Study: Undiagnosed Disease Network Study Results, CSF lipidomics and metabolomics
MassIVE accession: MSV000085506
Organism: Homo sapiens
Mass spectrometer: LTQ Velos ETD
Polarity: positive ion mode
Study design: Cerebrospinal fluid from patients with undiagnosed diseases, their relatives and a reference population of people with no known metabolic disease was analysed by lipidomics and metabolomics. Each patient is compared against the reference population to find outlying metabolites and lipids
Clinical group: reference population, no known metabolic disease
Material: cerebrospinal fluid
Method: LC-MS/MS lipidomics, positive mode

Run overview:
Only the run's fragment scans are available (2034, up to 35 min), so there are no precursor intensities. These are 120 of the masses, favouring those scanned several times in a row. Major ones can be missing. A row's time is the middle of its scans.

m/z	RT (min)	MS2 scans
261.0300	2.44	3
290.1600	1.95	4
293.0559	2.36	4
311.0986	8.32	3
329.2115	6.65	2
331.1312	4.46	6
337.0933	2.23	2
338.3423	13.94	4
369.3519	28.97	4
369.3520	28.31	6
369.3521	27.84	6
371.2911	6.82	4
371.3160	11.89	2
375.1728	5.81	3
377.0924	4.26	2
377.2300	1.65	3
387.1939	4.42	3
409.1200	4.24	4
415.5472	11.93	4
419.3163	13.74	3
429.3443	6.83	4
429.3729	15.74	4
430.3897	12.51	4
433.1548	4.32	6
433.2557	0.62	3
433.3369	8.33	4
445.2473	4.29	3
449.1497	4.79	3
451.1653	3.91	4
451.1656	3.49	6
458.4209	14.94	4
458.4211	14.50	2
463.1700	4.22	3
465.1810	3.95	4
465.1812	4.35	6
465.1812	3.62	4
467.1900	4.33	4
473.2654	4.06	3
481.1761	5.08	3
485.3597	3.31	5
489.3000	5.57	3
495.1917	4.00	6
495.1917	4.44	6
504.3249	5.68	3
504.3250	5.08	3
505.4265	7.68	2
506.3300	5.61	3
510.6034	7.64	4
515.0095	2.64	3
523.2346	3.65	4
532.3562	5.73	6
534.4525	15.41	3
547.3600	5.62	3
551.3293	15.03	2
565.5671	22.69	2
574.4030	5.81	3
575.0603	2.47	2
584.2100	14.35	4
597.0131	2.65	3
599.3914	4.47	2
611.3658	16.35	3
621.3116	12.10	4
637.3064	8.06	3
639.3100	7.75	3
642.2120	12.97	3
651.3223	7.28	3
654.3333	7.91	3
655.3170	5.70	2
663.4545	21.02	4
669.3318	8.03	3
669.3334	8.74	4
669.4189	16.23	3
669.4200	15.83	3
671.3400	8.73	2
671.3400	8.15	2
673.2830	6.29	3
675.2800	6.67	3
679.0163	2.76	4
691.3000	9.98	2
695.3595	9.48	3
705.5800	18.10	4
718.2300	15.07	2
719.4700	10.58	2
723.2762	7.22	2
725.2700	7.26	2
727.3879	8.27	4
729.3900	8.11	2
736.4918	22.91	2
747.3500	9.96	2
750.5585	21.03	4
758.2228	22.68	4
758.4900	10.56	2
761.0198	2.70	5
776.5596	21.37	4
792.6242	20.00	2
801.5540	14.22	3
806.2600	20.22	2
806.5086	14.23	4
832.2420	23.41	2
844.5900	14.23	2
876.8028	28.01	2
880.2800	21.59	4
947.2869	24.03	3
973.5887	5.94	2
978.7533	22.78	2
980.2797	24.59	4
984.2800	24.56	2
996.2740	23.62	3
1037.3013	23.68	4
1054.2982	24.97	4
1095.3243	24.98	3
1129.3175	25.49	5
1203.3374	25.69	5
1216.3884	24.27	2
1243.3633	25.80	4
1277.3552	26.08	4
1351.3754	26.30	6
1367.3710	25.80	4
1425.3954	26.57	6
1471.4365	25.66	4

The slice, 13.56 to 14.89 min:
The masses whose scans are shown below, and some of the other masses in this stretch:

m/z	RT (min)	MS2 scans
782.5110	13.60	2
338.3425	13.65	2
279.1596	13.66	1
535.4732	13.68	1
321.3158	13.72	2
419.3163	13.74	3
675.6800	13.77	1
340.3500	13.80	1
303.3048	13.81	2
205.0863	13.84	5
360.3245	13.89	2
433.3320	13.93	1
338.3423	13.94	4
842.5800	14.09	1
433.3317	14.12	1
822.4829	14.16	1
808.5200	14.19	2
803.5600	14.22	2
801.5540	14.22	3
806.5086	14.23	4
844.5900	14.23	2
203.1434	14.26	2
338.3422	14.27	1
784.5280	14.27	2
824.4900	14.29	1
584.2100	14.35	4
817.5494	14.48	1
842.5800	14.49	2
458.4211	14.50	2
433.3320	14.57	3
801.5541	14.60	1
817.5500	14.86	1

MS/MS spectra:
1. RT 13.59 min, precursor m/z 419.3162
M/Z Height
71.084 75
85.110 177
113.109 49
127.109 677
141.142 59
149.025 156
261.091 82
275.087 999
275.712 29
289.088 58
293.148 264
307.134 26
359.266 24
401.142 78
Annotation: The ion is C26H43O4+. This scan alone may not settle the call. Some main peaks are unassigned, so the spectrum may be mixed.

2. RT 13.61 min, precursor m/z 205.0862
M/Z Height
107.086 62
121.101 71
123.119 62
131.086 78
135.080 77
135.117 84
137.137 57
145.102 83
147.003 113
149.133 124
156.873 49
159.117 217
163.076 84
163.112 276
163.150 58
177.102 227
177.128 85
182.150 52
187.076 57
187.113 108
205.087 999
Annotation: The ion is C12H13O3+. This scan alone may not settle the call.

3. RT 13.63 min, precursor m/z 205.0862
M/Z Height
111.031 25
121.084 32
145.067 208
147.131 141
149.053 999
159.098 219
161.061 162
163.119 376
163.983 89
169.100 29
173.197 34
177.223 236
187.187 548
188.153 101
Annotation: Best ion formula, uncertain: C12H13O3+. This scan alone may not settle the call. Some main peaks are unassigned, so the spectrum may be mixed.

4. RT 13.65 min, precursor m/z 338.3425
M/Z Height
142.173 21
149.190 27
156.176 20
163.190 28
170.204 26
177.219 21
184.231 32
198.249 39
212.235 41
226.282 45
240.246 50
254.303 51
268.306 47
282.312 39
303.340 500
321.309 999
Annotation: The ion is C22H44NO+. This scan alone may not settle the call. Some main peaks are unassigned, so the spectrum may be mixed.

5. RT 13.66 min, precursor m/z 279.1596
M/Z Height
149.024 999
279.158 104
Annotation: Likely formula C16H22O4 ([M+H]+, ion C16H23O4+). Class: Benzene and substituted derivatives.
Possible structures for C16H22O4 [M+H]+ (probability): Dibutyl phthalate, CCCCOC(=O)c1ccccc1C(=O)OCCCC (0.35); Diisobutyl phthalate, CC(C)COC(=O)c1ccccc1C(=O)OCC(C)C (0.07); Octyl hydrogen phthalate, CCCCCCCCOC(=O)c1ccccc1C(=O)O (0.06); not listed (0.52)
Peak assignments: 149.024 C8H5O3+; 279.158 C16H23O4+ precursor

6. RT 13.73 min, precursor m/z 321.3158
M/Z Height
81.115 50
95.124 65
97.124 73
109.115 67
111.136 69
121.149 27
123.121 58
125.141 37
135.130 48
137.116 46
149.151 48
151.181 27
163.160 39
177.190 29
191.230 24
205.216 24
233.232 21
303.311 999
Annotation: The ion is C22H41O+. This scan alone may not settle the call. Some main peaks are unassigned, so the spectrum may be mixed.

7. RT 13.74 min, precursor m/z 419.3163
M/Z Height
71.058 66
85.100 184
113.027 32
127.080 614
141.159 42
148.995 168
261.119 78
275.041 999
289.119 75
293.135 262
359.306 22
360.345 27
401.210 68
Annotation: The ion is C26H43O4+. This scan alone may not settle the call. Some main peaks are unassigned, so the spectrum may be mixed.

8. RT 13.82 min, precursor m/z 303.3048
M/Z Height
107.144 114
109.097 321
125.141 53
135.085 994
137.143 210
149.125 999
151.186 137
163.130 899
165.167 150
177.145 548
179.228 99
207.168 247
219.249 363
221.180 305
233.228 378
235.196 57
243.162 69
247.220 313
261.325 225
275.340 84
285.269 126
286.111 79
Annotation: The ion is C22H39+. This scan alone may not settle the call.

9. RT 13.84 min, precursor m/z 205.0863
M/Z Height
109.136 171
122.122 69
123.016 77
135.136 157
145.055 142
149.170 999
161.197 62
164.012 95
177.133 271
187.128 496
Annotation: Best ion formula, uncertain: C12H13O3+. This scan alone may not settle the call. Some main peaks are unassigned, so the spectrum may be mixed.

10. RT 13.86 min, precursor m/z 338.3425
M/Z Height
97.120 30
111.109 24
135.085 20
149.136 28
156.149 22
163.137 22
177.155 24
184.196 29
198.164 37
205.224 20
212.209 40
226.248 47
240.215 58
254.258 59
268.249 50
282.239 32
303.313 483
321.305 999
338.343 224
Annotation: Best ion formula, uncertain: C22H44NO+. This scan alone may not settle the call.

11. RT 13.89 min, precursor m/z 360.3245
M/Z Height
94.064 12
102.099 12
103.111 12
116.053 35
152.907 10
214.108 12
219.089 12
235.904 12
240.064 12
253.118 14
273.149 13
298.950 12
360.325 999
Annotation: The ion is C22H43NNaO+. Another ion of the same compound would help confirm this.

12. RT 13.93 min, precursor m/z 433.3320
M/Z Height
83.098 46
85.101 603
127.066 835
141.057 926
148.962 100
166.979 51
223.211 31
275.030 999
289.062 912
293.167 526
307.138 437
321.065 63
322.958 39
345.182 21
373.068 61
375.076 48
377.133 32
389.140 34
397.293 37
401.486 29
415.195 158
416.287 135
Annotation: Best ion formula, uncertain: C27H45O4+. This scan alone may not settle the call. Some main peaks are unassigned, so the spectrum may be mixed.

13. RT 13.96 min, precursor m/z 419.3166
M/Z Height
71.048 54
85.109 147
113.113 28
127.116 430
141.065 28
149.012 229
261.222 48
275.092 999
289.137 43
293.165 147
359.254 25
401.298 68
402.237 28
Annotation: Best ion formula, uncertain: C26H43O4+. This scan alone may not settle the call. Some main peaks are unassigned, so the spectrum may be mixed.

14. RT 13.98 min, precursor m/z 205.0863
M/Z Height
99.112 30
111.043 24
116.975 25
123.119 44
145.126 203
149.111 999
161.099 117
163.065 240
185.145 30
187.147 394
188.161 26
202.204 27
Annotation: The ion is C12H13O3+. This scan alone may not settle the call. Some main peaks are unassigned, so the spectrum may be mixed.

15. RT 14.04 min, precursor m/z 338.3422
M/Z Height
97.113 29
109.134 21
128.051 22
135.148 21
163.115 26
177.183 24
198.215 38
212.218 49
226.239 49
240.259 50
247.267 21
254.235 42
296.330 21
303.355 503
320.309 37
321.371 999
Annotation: The ion is C22H44NO+. This scan alone may not settle the call. Some main peaks are unassigned, so the spectrum may be mixed.

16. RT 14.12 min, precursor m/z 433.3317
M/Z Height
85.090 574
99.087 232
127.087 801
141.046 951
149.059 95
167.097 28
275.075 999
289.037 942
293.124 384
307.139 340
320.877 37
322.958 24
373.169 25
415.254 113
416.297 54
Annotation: The ion is C27H45O4+. This scan alone may not settle the call. Some main peaks are unassigned, so the spectrum may be mixed.

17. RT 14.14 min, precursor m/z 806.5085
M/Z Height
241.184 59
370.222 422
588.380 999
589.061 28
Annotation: Likely formula C48H69N3O6 ([M+Na]+, ion C48H69N3NaO6+). Class: Benzene and substituted derivatives. This scan alone may not settle the call.

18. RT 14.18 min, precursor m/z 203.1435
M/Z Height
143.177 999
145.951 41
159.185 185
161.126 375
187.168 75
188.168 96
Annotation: Best ion formula, uncertain: C14H19O+. This scan alone may not settle the call.

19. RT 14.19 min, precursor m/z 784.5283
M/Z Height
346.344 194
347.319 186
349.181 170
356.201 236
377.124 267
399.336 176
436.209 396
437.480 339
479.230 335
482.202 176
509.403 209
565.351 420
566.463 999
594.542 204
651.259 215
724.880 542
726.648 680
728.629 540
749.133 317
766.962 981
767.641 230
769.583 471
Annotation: Elutes with scan 17, and the two masses fit one molecule, C48H69N3O6, as [M+Na]+ there and [M+H]+ here. So this ion is probably C48H70N3O6+.

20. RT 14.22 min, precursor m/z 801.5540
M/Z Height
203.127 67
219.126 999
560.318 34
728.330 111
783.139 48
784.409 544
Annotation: Comes out with scan 17, and together they fit one molecule, C48H69N3O6, as [M+Na]+ there and [M+NH4]+ here. Tentatively Irganox 3114, CC(C)(C)c1cc(Cn2c(=O)n(Cc3cc(C(C)(C)C)c(O)c(C(C)(C)C)c3)c(=O)n(Cc3cc(C(C)(C)C)c(O)c(C(C)(C)C)c3)c2=O)cc(C(C)(C)C)c1O (C48H69N3O6, [M+NH4]+). Class: Benzene and substituted derivatives. This scan alone may not settle the call.
Possible structures for C48H69N3O6 [M+NH4]+ (probability): Irganox 3114, CC(C)(C)c1cc(Cn2c(=O)n(Cc3cc(C(C)(C)C)c(O)c(C(C)(C)C)c3)c(=O)n(Cc3cc(C(C)(C)C)c(O)c(C(C)(C)C)c3)c2=O)cc(C(C)(C)C)c1O (0.59); not listed (0.41)
Peak assignments: 219.126 C13H17NO2+•

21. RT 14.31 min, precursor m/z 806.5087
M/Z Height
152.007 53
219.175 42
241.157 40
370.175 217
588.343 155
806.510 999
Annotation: Comes out with scan 20, and together they fit one molecule, C48H69N3O6, as [M+NH4]+ there and [M+Na]+ here. Going by this scan only: [M+Na]+ of C48H69N3O6; a weak lead is CC(C)Cc1cc(Cn2c(=O)n(Cc3cc(CC(C)C)c(O)c(C(C)(C)C)c3)c(=O)n(Cc3cc(CC(C)C)c(O)c(C(C)(C)C)c3)c2=O)cc(C(C)(C)C)c1O or something close to it. Class: Benzene and substituted derivatives.
Peak assignments: 152.007 C3H3N3NaO3+; 219.175 C15H23O+; 241.157 C15H22NaO+; 370.175 C18H25N3NaO4+; 806.510 C48H69N3NaO6+ precursor

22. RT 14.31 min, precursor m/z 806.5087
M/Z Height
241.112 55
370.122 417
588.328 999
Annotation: Comes out with scan 20, and the two masses fit one molecule, C48H69N3O6, as [M+NH4]+ there and [M+Na]+ here. So this ion is probably C48H69N3NaO6+.

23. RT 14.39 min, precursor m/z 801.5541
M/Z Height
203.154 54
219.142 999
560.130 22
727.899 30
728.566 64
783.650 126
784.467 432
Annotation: This mass peaks at the same time as that of scan 17, and together they fit one molecule, C48H69N3O6, as [M+Na]+ there and [M+NH4]+ here. So this ion is probably C48H73N4O6+.

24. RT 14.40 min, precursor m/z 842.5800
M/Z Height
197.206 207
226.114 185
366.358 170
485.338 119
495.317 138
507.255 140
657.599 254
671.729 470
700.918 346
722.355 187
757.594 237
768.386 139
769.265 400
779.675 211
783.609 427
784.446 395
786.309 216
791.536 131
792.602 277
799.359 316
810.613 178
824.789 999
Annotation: Best ion formula, uncertain: C50H76N5O6+. Another ion of the same compound would help confirm this. Some main peaks are unassigned, so the spectrum may be mixed.

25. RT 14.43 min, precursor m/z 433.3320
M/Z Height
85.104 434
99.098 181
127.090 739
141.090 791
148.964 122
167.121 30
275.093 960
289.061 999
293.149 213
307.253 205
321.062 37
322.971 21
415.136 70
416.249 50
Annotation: Best ion formula, uncertain: C27H45O4+. This scan alone may not settle the call. Some main peaks are unassigned, so the spectrum may be mixed.

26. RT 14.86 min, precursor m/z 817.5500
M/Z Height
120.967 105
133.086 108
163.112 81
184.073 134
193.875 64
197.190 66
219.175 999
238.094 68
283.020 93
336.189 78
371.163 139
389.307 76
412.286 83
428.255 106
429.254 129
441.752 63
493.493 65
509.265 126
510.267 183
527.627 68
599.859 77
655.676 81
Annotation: Low-mass fragments fit 163.112 C11H15O+, 133.086 C6H13O3+.

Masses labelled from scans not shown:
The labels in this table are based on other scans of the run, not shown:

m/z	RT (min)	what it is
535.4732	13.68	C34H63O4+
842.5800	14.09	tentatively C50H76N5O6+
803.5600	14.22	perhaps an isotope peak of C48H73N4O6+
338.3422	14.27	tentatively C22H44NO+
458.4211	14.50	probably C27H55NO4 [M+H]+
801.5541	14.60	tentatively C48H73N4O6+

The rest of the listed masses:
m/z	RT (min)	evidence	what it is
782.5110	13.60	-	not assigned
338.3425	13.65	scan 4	probably C22H44NO+ (the spectrum may be mixed)
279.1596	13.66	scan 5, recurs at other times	probably C16H22O4 [M+H]+ (perhaps background, or a peak's tail)
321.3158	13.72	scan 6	probably C22H41O+ (the spectrum may be mixed)
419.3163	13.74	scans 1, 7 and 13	probably C26H43O4+ (the spectrum may be mixed)
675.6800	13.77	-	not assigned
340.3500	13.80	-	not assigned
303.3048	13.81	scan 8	probably C22H39+
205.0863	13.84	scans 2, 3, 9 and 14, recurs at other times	probably C12H13O3+ (perhaps background, or a peak's tail)
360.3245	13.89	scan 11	probably C22H43NNaO+
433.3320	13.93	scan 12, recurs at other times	tentatively C27H45O4+ (the spectrum may be mixed) (perhaps background, or a peak's tail)
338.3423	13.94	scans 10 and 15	tentatively C22H44NO+
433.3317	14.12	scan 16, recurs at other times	probably C27H45O4+ (the spectrum may be mixed) (perhaps background, or a peak's tail)
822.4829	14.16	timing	probably [M+K]+ of the molecule that gives 801.5540 (tentatively Irganox 3114), usually a lab contaminant
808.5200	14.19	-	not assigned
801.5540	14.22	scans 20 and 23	tentatively Irganox 3114, C48H69N3O6 [M+NH4]+, usually a lab contaminant
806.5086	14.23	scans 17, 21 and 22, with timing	tentatively CC(C)Cc1cc(Cn2c(=O)n(Cc3cc(CC(C)C)c(O)c(C(C)(C)C)c3)c(=O)n(Cc3cc(CC(C)C)c(O)c(C(C)(C)C)c3)c2=O)cc(C(C)(C)C)c1O or an isomer, C48H69N3O6 [M+Na]+, usually a lab contaminant, though it may just be [M+Na]+ of the molecule that gives 801.5540 (tentatively Irganox 3114), usually a lab contaminant
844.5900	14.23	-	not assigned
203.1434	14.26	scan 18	tentatively C14H19O+
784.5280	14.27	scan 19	tentatively C48H70N3O6+
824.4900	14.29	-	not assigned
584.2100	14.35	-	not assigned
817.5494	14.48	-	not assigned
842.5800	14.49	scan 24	tentatively C50H76N5O6+ (the spectrum may be mixed)
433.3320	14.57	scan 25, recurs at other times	tentatively C27H45O4+ (the spectrum may be mixed) (perhaps background, or a peak's tail)
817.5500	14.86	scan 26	not assigned

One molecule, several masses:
- At 14.22 min, 2 masses probably come from one molecule, tentatively Irganox 3114 (C48H69N3O6), usually a lab contaminant: 801.5540 [M+NH4]+ and 822.4829 [M+K]+.